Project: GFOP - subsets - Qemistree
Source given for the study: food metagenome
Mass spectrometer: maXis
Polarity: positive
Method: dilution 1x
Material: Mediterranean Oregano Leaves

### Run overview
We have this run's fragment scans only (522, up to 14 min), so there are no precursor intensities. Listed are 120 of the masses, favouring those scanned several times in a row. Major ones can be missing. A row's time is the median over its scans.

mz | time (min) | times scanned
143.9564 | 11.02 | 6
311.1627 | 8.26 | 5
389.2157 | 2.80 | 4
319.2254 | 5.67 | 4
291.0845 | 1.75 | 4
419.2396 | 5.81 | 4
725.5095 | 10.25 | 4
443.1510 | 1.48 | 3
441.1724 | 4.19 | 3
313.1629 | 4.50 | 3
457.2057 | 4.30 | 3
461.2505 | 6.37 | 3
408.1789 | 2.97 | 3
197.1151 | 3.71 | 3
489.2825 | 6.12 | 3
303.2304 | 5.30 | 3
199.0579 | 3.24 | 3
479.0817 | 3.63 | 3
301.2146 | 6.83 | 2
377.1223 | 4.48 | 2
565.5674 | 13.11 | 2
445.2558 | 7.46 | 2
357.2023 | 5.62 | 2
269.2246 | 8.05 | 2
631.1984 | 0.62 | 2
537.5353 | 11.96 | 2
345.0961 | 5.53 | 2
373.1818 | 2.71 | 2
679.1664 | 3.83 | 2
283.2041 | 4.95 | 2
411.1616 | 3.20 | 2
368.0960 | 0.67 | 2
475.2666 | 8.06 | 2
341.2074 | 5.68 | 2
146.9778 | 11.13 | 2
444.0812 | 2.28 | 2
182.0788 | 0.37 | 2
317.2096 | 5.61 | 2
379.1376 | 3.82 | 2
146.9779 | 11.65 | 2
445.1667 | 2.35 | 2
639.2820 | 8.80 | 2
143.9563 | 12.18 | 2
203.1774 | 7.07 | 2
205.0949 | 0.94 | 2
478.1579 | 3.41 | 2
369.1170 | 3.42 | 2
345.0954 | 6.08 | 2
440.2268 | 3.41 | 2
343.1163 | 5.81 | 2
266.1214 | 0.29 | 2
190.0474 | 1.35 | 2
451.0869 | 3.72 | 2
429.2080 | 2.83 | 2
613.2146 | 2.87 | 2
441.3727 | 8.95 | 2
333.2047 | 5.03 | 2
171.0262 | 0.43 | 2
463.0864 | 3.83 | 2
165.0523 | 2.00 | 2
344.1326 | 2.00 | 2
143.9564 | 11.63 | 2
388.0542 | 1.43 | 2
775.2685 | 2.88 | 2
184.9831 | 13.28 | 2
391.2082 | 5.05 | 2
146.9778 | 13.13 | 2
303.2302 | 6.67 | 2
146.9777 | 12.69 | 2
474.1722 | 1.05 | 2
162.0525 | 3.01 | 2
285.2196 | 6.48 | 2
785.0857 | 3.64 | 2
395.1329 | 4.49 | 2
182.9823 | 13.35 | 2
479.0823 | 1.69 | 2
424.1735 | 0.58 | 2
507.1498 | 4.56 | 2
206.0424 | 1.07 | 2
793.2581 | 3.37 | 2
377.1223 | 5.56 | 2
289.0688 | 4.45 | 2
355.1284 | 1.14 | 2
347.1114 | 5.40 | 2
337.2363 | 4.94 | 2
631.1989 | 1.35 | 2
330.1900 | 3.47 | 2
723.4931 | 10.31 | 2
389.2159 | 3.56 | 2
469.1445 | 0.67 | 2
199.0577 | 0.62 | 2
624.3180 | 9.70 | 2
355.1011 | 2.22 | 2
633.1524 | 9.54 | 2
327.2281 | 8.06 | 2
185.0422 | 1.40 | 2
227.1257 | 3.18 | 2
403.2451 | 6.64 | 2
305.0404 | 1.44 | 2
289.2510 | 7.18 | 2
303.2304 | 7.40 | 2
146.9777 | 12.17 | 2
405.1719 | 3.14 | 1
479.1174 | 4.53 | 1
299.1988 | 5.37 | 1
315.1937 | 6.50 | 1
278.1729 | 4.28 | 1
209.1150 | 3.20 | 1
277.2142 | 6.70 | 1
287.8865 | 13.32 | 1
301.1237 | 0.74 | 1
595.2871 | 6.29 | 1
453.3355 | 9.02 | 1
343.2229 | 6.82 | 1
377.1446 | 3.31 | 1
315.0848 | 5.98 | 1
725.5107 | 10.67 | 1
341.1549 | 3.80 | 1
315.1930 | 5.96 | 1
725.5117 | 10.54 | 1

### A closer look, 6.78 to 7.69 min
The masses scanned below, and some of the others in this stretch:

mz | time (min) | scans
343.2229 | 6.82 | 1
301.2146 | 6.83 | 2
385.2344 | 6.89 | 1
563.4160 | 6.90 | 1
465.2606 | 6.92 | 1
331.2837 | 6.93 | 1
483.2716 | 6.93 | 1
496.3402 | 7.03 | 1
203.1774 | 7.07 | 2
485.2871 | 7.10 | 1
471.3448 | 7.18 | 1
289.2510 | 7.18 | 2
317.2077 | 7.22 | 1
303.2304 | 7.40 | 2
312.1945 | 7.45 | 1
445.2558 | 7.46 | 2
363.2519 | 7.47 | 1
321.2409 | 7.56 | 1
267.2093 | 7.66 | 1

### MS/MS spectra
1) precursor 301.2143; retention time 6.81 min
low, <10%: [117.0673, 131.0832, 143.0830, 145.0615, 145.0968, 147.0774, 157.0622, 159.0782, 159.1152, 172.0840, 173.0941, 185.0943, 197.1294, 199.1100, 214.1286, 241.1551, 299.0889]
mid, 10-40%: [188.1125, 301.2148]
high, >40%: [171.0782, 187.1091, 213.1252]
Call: Likely formula C20H28O2 ([M+H]+, ion C20H29O2+). Confidence 0.83. Likely class: Prenol lipids.
Ranked candidates for C20H28O2 [M+H]+:
- 7-oxodehydroabietinol, CC(C)c1ccc2c(c1)C(=O)CC1C(C)(CO)CCCC21C 0.23
- not listed 0.77
Assigned peaks:
- 301.2148 precursor
- 241.1551 C17H21O+
- 213.1252 C15H17O+
- 199.1100 C14H15O+
- 197.1294 C15H17+
- 187.1091 C13H15O+
- 185.0943 C13H13O+
- 173.0941 C12H13O+
- 171.0782 C12H11O+
- 159.1152 C12H15+
- 159.0782 C11H11O+
- 157.0622 C11H9O+
- 147.0774 C10H11O+
- 145.0615 C10H9O+
- 143.0830 C11H11+
- 131.0832 C10H11+
- 117.0673 C9H9+

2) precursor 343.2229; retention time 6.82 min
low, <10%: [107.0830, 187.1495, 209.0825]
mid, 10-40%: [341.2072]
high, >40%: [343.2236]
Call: Best ion formula, uncertain: C20H32NaO3+.

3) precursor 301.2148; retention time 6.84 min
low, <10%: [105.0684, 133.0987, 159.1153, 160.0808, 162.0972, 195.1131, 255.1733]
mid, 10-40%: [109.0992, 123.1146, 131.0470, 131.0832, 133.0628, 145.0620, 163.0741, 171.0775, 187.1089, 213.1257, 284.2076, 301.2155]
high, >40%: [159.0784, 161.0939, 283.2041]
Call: Ion formula C20H29O2+; adduct and structure open. Confidence 0.99.
Assigned peaks:
- 301.2155 precursor
- 283.2041 C20H27O+
- 255.1733 C18H23O+
- 213.1257 C15H17O+
- 187.1089 C13H15O+
- 171.0775 C12H11O+
- 163.0741 C10H11O2+
- 161.0939 C11H13O+
- 159.1153 C12H15+
- 159.0784 C11H11O+
- 145.0620 C10H9O+
- 133.0987 C10H13+
- 133.0628 C9H9O+
- 131.0832 C10H11+
- 131.0470 C9H7O+
- 123.1146 C9H15+
- 109.0992 C8H13+
- 105.0684 C8H9+

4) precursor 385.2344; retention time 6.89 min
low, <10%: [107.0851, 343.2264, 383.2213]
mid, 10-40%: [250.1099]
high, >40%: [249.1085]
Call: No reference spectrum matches. Formula candidates: C24H33O4+, score 0.51. Under C24H33O4+: fragment formulas: 249.1085 C14H17O4+, 107.0851 C8H11+.

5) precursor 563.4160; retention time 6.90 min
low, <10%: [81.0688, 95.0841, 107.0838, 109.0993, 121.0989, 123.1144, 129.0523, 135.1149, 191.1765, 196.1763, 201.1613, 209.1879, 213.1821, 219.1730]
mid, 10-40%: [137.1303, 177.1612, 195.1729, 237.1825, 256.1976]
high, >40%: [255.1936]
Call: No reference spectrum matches. Formula candidates: C30H59O9+, score 0.45.

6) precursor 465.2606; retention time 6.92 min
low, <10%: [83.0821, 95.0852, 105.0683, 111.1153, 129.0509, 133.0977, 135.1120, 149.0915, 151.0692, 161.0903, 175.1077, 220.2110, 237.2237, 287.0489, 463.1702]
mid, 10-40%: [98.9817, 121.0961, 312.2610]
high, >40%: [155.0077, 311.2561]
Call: A weak lead: LPG 16:1, C22H43O9P, [M+H-H2O]+. Confidence 0.64.
Assigned peaks:
- 311.2561 C19H35O3+
- 155.0077 C3H8O5P+
- 111.1153 C8H15+
- 98.9817 H4O4P+
- 95.0852 C7H11+

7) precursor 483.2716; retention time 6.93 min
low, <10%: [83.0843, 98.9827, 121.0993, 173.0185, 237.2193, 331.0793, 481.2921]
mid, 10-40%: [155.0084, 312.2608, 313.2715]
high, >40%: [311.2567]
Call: Elutes with scan 6, and together they fit one molecule, C22H43O9P, as [M+H-H2O]+ there and [M+H]+ here. A weak lead: LPG 16:1, C22H43O9P, [M+H]+. Confidence 0.55.
Assigned peaks:
- 313.2715 C19H37O3+
- 311.2567 C19H35O3+
- 173.0185 C3H10O6P+
- 155.0084 C3H8O5P+
- 98.9827 H4O4P+

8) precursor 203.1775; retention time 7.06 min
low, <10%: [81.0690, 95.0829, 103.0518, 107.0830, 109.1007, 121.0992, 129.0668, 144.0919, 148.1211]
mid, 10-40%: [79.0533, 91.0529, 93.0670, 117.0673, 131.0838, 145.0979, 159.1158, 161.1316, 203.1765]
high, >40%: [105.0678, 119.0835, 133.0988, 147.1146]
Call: Ion formula C15H23+; adduct and structure open. Confidence 1.00.
Assigned peaks:
- 203.1765 precursor
- 161.1316 C12H17+
- 159.1158 C12H15+
- 147.1146 C11H15+
- 145.0979 C11H13+
- 133.0988 C10H13+
- 131.0838 C10H11+
- 121.0992 C9H13+
- 119.0835 C9H11+
- 117.0673 C9H9+
- 109.1007 C8H13+
- 107.0830 C8H11+
- 105.0678 C8H9+
- 103.0518 C8H7+
- 95.0829 C7H11+
- 91.0529 C7H7+
- 81.0690 C6H9+
- 79.0533 C6H7+

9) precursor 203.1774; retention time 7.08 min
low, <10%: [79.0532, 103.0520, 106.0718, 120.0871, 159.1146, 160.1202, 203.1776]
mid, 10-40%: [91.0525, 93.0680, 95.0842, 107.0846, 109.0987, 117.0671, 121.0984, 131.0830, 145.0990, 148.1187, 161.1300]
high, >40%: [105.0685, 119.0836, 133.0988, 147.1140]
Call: Ion formula C15H23+; adduct and structure open. Confidence 1.00.
Assigned peaks:
- 203.1776 precursor
- 161.1300 C12H17+
- 159.1146 C12H15+
- 147.1140 C11H15+
- 145.0990 C11H13+
- 133.0988 C10H13+
- 131.0830 C10H11+
- 121.0984 C9H13+
- 119.0836 C9H11+
- 117.0671 C9H9+
- 109.0987 C8H13+
- 107.0846 C8H11+
- 105.0685 C8H9+
- 103.0520 C8H7+
- 95.0842 C7H11+
- 93.0680 C7H9+
- 91.0525 C7H7+
- 79.0532 C6H7+

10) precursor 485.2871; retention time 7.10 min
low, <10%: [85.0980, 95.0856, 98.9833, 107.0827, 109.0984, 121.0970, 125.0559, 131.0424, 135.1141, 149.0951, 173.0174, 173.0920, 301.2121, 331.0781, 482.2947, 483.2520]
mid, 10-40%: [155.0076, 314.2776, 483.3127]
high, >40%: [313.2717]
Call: Probably LPG 16:0, C22H45O9P, as [M+H]+. Confidence 0.75.
Assigned peaks:
- 313.2717 C19H37O3+
- 173.0174 C3H10O6P+
- 155.0076 C3H8O5P+
- 149.0951 C10H13O+
- 135.1141 C10H15+
- 109.0984 C8H13+
- 107.0827 C8H11+
- 98.9833 H4O4P+
- 95.0856 C7H11+

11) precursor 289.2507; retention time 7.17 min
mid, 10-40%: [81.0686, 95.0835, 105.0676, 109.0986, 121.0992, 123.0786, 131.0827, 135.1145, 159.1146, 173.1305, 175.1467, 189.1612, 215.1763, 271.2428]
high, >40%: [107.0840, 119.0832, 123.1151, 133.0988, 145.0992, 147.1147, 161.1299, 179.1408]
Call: Ion formula C20H33O+; adduct and structure open. Confidence 1.00.
Assigned peaks:
- 215.1763 C16H23+
- 189.1612 C14H21+
- 179.1408 C12H19O+
- 175.1467 C13H19+
- 173.1305 C13H17+
- 161.1299 C12H17+
- 159.1146 C12H15+
- 147.1147 C11H15+
- 145.0992 C11H13+
- 135.1145 C10H15+
- 133.0988 C10H13+
- 131.0827 C10H11+
- 123.1151 C9H15+
- 123.0786 C8H11O+
- 121.0992 C9H13+
- 119.0832 C9H11+
- 109.0986 C8H13+
- 107.0840 C8H11+
- 105.0676 C8H9+
- 95.0835 C7H11+
- 81.0686 C6H9+

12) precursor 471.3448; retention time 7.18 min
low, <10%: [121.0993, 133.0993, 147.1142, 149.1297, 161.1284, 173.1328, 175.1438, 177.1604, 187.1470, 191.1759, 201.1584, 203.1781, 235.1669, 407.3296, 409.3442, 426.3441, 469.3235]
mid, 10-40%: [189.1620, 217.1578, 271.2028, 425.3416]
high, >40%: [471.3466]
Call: [M+H]+ of C30H46O4, probably enoxolone, CC1(C(=O)O)CCC2(C)CCC3(C)C(=CC(=O)C4C5(C)CCC(O)C(C)(C)C5CCC43C)C2C1. Confidence 0.84. Likely class: Prenol lipids.
Ranked candidates for C30H46O4 [M+H]+:
- enoxolone, CC1(C(=O)O)CCC2(C)CCC3(C)C(=CC(=O)C4C5(C)CCC(O)C(C)(C)C5CCC43C)C2C1 0.84
- not listed 0.16
Assigned peaks:
- 471.3466 precursor
- 409.3442 C29H45O+
- 407.3296 C29H43O+
- 271.2028 C19H27O+
- 235.1669 C15H23O2+
- 217.1578 C15H21O+
- 203.1781 C15H23+
- 191.1759 C14H23+
- 189.1620 C14H21+
- 187.1470 C14H19+
- 177.1604 C13H21+
- 149.1297 C11H17+
- 147.1142 C11H15+
- 133.0993 C10H13+
- 121.0993 C9H13+

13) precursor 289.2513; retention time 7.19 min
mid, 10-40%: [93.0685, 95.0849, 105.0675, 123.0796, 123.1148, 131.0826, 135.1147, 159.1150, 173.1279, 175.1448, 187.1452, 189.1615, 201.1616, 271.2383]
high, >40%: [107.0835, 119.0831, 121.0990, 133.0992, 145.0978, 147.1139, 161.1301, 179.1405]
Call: Best ion formula, uncertain: C20H33O+. Confidence 0.80.
Assigned peaks:
- 271.2383 C20H31+
- 201.1616 C15H21+
- 189.1615 C14H21+
- 187.1452 C14H19+
- 179.1405 C12H19O+
- 175.1448 C13H19+
- 161.1301 C12H17+
- 159.1150 C12H15+
- 147.1139 C11H15+
- 135.1147 C10H15+
- 133.0992 C10H13+
- 131.0826 C10H11+
- 123.1148 C9H15+
- 123.0796 C8H11O+
- 121.0990 C9H13+
- 119.0831 C9H11+
- 107.0835 C8H11+
- 105.0675 C8H9+
- 95.0849 C7H11+
- 93.0685 C7H9+

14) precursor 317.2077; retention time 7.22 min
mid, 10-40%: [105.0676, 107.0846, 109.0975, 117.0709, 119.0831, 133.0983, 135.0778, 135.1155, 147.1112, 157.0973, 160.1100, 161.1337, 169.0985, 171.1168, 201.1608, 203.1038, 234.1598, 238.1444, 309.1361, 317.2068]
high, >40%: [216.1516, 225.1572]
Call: Likely formula C18H30O3 ([M+Na]+, ion C18H30NaO3+). Another ion of the same compound would help confirm this. Confidence 0.73.
Assigned peaks:
- 317.2068 precursor
- 203.1038 C11H16NaO2+
- 171.1168 C13H15+
- 135.1155 C10H15+
- 107.0846 C8H11+

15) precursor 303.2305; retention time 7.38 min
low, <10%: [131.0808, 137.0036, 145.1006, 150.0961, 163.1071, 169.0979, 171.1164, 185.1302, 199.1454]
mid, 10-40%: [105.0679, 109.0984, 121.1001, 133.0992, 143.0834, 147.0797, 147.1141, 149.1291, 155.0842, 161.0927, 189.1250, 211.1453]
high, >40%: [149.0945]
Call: Ion formula C20H31O2+; adduct and structure open. Confidence 1.00.
Assigned peaks:
- 199.1454 C15H19+
- 189.1250 C13H17O+
- 185.1302 C14H17+
- 171.1164 C13H15+
- 161.0927 C11H13O+
- 155.0842 C12H11+
- 149.1291 C11H17+
- 149.0945 C10H13O+
- 147.1141 C11H15+
- 147.0797 C10H11O+
- 145.1006 C11H13+
- 143.0834 C11H11+
- 133.0992 C10H13+
- 121.1001 C9H13+
- 109.0984 C8H13+
- 105.0679 C8H9+

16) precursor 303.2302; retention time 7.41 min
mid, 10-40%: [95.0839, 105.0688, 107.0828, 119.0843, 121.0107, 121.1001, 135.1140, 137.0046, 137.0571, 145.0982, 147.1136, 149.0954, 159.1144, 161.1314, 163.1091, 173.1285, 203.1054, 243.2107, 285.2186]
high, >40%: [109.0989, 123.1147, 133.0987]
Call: Ion formula C20H31O2+; adduct and structure open. Confidence 1.00.
Assigned peaks:
- 285.2186 C20H29O+
- 203.1054 C13H15O2+
- 163.1091 C11H15O+
- 161.1314 C12H17+
- 159.1144 C12H15+
- 149.0954 C10H13O+
- 147.1136 C11H15+
- 145.0982 C11H13+
- 137.0571 C8H9O2+
- 135.1140 C10H15+
- 133.0987 C10H13+
- 123.1147 C9H15+
- 121.1001 C9H13+
- 119.0843 C9H11+
- 109.0989 C8H13+
- 107.0828 C8H11+
- 105.0688 C8H9+
- 95.0839 C7H11+

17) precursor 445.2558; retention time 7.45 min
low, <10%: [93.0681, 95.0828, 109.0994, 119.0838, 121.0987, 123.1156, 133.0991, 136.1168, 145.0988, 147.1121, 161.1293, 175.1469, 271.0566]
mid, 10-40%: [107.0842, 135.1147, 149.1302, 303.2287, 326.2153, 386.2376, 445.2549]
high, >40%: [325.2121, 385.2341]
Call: Likely formula C24H38O6 ([M+Na]+, ion C24H38NaO6+). Confidence 0.91.
Assigned peaks:
- 445.2549 precursor
- 175.1469 C13H19+
- 149.1302 C11H17+
- 133.0991 C10H13+
- 123.1156 C9H15+
- 119.0838 C9H11+
- 109.0994 C8H13+
- 107.0842 C8H11+

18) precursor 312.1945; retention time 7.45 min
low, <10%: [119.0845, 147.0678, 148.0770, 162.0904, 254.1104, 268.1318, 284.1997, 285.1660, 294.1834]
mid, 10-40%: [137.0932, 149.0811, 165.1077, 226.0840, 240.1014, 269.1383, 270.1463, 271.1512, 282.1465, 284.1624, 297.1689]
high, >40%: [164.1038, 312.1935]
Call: [M+H]+ of C20H25NO2; a weak lead is CC1=CC(=O)C(C(C)C)=CC1=Nc1cc(C(C)C)c(O)cc1C or something close to it. Confidence 0.50.
Ranked candidates for C20H25NO2 [M+H]+:
- CC1=CC(=O)C(C(C)C)=CC1=Nc1cc(C(C)C)c(O)cc1C 0.41
- not listed 0.59
Assigned peaks:
- 312.1935 precursor
- 294.1834 C20H24NO+
- 284.1997 C19H26NO+
- 284.1624 C18H22NO2+
- 282.1465 C18H20NO2+
- 270.1463 C17H20NO2+
- 268.1318 C17H18NO2+
- 240.1014 C15H14NO2+
- 226.0840 C14H12NO2+
- 164.1038 C10H14NO+
- 162.0904 C10H12NO+
- 137.0932 C9H13O+
- 119.0845 C9H11+

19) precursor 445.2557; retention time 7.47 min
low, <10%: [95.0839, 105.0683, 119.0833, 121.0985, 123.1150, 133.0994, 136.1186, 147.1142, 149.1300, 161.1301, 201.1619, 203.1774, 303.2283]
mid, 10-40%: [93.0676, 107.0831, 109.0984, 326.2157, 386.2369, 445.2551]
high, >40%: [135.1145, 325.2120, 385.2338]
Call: Likely formula C24H38O6 ([M+Na]+, ion C24H38NaO6+). Confidence 0.92.
Assigned peaks:
- 445.2551 precursor
- 161.1301 C12H17+
- 133.0994 C10H13+
- 123.1150 C9H15+
- 105.0683 C8H9+

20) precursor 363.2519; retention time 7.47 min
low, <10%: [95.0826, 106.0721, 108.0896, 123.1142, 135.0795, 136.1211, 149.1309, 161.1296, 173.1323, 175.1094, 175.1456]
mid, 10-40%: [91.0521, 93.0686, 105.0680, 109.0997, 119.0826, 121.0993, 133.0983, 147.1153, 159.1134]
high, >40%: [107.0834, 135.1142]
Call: Likely formula C22H34O4 ([M+H]+, ion C22H35O4+). Confidence 0.82.
Assigned peaks:
- 175.1456 C13H19+
- 175.1094 C12H15O+
- 173.1323 C13H17+
- 161.1296 C12H17+
- 159.1134 C12H15+
- 149.1309 C11H17+
- 147.1153 C11H15+
- 135.1142 C10H15+
- 135.0795 C9H11O+
- 133.0983 C10H13+
- 123.1142 C9H15+
- 121.0993 C9H13+
- 119.0826 C9H11+
- 109.0997 C8H13+
- 107.0834 C8H11+
- 105.0680 C8H9+
- 93.0686 C7H9+
- 91.0521 C7H7+

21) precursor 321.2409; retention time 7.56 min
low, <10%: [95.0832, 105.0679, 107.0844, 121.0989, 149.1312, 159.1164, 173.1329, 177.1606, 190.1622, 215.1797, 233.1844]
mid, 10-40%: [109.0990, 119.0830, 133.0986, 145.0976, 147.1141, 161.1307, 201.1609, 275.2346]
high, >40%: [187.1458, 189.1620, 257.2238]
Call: Ion formula C20H33O3+; adduct and structure open. Confidence 1.00.
Assigned peaks:
- 275.2346 C19H31O+
- 257.2238 C19H29+
- 201.1609 C15H21+
- 189.1620 C14H21+
- 187.1458 C14H19+
- 177.1606 C13H21+
- 161.1307 C12H17+
- 159.1164 C12H15+
- 149.1312 C11H17+
- 147.1141 C11H15+
- 133.0986 C10H13+
- 121.0989 C9H13+
- 119.0830 C9H11+
- 109.0990 C8H13+
- 107.0844 C8H11+
- 105.0679 C8H9+
- 95.0832 C7H11+

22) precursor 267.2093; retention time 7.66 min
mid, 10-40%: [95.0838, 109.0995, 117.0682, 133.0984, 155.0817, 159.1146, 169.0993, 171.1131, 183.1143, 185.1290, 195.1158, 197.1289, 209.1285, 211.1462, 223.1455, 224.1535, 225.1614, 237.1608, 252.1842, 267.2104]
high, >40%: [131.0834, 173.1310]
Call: Ion formula C20H27+; adduct and structure open. Confidence 0.96.
Assigned peaks:
- 267.2104 precursor
- 237.1608 C18H21+
- 225.1614 C17H21+
- 223.1455 C17H19+
- 211.1462 C16H19+
- 209.1285 C16H17+
- 197.1289 C15H17+
- 195.1158 C15H15+
- 185.1290 C14H17+
- 183.1143 C14H15+
- 173.1310 C13H17+
- 171.1131 C13H15+
- 169.0993 C13H13+
- 159.1146 C12H15+
- 133.0984 C10H13+
- 131.0834 C10H11+
- 117.0682 C9H9+
- 109.0995 C8H13+
- 95.0838 C7H11+

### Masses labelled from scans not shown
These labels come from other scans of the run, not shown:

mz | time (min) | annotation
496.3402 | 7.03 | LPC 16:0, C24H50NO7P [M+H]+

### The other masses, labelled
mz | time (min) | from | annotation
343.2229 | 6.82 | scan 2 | tentatively C20H32NaO3+
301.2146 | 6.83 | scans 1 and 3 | probably C20H28O2 [M+H]+
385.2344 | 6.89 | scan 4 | unknown
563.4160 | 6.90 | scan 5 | unknown
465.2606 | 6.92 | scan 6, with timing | probably [M+H-H2O]+ of the molecule that gives 483.2716 (tentatively LPG 16:1)
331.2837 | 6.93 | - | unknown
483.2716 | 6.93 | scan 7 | tentatively LPG 16:1, C22H43O9P [M+H]+
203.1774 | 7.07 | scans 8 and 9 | C15H23+
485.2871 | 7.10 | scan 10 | likely LPG 16:0, C22H45O9P [M+H]+
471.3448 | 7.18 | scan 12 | likely enoxolone, C30H46O4 [M+H]+
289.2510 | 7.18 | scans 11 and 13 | C20H33O+
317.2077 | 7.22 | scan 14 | probably C18H30O3 [M+Na]+
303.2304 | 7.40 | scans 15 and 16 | C20H31O2+
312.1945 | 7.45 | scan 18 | tentatively CC1=CC(=O)C(C(C)C)=CC1=Nc1cc(C(C)C)c(O)cc1C or an isomer, C20H25NO2 [M+H]+
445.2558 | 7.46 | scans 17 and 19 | probably C24H38O6 [M+Na]+
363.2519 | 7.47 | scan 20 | probably C22H34O4 [M+H]+
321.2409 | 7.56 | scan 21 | C20H33O3+
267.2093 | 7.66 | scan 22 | C20H27+

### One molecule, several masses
- At 6.93 min, 2 masses probably come from one molecule, tentatively LPG 16:1 (C22H43O9P): 483.2716 [M+H]+ and 465.2606 [M+H-H2O]+.